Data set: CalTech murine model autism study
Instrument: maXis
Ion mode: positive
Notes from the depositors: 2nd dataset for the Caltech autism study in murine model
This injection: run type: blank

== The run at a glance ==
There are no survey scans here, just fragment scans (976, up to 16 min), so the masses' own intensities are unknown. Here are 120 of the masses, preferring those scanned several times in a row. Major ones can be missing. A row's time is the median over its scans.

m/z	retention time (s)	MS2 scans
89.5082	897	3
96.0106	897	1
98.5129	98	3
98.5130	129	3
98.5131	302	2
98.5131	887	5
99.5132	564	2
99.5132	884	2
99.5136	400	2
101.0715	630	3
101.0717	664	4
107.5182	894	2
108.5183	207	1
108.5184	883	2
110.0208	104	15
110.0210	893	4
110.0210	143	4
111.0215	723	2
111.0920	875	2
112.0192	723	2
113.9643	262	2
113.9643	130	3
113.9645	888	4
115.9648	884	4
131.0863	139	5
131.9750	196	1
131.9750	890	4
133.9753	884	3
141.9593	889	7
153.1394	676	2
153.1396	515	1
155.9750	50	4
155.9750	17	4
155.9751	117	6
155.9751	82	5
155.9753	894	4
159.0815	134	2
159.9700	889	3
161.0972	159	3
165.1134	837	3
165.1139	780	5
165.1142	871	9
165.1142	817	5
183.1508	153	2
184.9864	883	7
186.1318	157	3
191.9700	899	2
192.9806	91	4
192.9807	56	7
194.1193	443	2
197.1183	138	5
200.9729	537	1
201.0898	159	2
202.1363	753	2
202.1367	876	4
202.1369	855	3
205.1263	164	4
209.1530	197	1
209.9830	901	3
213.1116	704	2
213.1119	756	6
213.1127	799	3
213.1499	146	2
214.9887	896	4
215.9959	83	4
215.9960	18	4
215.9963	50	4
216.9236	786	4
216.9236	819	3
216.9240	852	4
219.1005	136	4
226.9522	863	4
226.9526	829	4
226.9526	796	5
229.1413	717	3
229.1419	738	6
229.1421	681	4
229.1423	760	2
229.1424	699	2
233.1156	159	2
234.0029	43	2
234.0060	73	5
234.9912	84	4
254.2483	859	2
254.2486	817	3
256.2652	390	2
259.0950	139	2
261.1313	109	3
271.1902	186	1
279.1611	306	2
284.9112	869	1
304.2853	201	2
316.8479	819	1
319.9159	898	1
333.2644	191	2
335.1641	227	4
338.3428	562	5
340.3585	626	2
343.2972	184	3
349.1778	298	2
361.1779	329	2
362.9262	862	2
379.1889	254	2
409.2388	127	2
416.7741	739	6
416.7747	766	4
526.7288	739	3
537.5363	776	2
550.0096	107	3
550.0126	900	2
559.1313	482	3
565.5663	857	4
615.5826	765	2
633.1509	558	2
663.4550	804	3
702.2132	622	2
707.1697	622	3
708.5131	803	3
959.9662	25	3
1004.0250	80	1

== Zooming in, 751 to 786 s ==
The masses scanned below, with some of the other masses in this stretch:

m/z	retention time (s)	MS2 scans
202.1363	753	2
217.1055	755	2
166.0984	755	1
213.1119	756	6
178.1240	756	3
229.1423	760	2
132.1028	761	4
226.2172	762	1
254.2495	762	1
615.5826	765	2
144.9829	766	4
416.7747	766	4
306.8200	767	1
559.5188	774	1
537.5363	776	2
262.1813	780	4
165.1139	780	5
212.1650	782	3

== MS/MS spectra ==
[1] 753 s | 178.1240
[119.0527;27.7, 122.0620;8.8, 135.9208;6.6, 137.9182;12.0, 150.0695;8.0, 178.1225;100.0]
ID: Ion formula C11H16NO+; adduct and structure open. A better scan would help confirm this.

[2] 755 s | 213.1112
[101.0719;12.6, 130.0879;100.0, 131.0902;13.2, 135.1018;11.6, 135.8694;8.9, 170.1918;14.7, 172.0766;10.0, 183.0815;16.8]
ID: Formula: undetermined. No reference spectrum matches.

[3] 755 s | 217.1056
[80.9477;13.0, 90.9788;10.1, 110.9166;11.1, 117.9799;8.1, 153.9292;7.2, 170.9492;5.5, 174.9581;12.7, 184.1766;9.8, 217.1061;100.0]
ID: Likely inorganic or metal-containing ion. A better scan would help confirm this. Estimated probability 0.77.

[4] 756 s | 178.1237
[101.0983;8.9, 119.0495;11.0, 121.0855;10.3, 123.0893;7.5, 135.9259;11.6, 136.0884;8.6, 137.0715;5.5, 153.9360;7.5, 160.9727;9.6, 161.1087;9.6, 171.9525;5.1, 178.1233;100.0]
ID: Ion formula C11H16NO+; adduct and structure open. A better scan would help confirm this.

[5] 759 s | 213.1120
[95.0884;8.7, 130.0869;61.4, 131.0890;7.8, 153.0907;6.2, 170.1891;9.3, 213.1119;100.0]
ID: Neutral losses: C2H4O2 to 153.0907. Formula: undetermined. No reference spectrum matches.

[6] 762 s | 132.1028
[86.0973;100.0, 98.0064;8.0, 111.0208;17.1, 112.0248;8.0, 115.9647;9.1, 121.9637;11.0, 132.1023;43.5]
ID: C6H14NO2+; most likely C6H13NO2 as [M+H]+. No structure assigned. Estimated probability 0.85. Likely class: Carboxylic acids and derivatives. A better scan would help confirm this.
Possible structures for C6H13NO2 [M+H]+ (probability):
- 27% Leucine, CC(C)CC(N)C(=O)O
- 11% Isoleucine, CCC(C)C(N)C(=O)O
- 62% not listed
Peak formulas, by exact mass:
- 86.0973 = C5H12N+ loss of CH2O2
- 132.1023 = precursor

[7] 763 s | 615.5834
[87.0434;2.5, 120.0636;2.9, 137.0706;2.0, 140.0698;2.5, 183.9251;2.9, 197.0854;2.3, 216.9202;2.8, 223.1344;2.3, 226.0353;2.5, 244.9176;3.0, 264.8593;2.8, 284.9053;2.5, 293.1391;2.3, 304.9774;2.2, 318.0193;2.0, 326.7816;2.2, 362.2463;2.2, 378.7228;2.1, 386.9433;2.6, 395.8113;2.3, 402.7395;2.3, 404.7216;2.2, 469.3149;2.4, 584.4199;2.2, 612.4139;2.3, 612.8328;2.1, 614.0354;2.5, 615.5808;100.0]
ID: Tentative composition C38H76N2NaO2+. Another ion of the same compound would help confirm this.

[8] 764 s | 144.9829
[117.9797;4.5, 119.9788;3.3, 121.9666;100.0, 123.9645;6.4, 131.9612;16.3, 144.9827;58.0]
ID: Tentative composition C5H2N2NaS+. The call may need more than this one scan. Some main peaks are unassigned, so the spectrum may be mixed.

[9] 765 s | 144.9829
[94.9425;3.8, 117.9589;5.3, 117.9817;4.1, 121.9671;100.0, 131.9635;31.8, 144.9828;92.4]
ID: Tentative composition C5H2N2NaS+. The call may need more than this one scan. Some main peaks are unassigned, so the spectrum may be mixed.

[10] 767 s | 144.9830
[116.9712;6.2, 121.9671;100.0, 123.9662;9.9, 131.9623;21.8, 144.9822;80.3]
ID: Likely inorganic or metal-containing ion. A better scan would help confirm this. Estimated probability 0.61.

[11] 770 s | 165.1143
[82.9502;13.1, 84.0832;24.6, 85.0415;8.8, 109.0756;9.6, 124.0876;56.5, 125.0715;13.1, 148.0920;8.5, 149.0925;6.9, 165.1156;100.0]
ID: Formula: undetermined. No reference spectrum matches.

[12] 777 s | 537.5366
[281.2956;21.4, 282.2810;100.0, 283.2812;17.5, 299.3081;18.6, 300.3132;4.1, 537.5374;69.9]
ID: Ion formula C34H69N2O2+; adduct and structure open. A better scan would help confirm this.

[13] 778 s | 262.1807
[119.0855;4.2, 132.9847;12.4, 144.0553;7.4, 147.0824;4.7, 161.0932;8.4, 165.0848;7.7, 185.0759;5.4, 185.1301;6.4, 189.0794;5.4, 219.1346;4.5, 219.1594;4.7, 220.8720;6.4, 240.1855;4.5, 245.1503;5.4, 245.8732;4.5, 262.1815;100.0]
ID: Ion formula C16H24NO2+; adduct and structure open. A better scan would help confirm this.

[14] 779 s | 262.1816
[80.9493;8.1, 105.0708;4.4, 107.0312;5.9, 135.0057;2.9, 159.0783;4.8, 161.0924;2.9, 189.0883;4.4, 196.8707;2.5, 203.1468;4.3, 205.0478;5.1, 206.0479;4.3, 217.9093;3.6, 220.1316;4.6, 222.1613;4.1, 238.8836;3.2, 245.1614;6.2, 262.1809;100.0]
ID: Ion formula C16H24NO2+; adduct and structure open. A better scan would help confirm this.

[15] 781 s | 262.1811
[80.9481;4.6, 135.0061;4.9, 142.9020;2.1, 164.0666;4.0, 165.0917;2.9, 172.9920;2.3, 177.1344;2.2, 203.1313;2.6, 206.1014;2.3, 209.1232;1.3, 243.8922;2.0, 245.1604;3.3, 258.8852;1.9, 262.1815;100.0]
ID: Tentative composition C16H24NO2+. A better scan would help confirm this.

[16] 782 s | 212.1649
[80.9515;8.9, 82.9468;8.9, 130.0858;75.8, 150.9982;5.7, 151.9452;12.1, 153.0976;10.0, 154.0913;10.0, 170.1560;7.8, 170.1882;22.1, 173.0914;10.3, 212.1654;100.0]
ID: C12H22NO2+; most likely C12H21NO2 as [M+H]+. No structure assigned.

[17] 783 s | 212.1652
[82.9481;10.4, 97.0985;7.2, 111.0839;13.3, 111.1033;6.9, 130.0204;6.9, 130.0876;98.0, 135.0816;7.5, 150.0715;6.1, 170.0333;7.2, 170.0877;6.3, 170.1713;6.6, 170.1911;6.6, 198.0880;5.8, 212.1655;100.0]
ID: Ion formula C12H22NO2+; adduct and structure open. A better scan would help confirm this.

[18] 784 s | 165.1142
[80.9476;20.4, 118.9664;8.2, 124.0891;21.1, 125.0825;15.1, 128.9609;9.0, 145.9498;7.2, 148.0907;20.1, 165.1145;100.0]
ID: Tentative composition C8H13N4+. A better scan would help confirm this.

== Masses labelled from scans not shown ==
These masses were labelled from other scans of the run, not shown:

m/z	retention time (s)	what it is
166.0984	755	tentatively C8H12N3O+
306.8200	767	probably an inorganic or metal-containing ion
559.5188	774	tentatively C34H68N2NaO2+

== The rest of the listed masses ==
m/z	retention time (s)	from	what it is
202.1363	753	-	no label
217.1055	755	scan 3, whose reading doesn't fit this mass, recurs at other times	no label (perhaps background, or a peak's tail)
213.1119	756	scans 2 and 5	no label
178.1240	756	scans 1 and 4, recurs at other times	probably C11H16NO+ (perhaps background, or a peak's tail)
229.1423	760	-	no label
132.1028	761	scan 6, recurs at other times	probably C6H13NO2 [M+H]+ (perhaps background, or a peak's tail)
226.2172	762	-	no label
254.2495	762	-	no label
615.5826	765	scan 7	tentatively C38H76N2NaO2+
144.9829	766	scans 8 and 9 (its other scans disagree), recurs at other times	tentatively C5H2N2NaS+ (the spectrum may be mixed) (perhaps background, or a peak's tail)
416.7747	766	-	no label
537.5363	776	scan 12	probably C34H69N2O2+
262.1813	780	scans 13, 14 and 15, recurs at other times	probably C16H24NO2+ (perhaps background, or a peak's tail)
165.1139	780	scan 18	tentatively C8H13N4+
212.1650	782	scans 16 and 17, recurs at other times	probably C12H21NO2 [M+H]+ (perhaps background, or a peak's tail)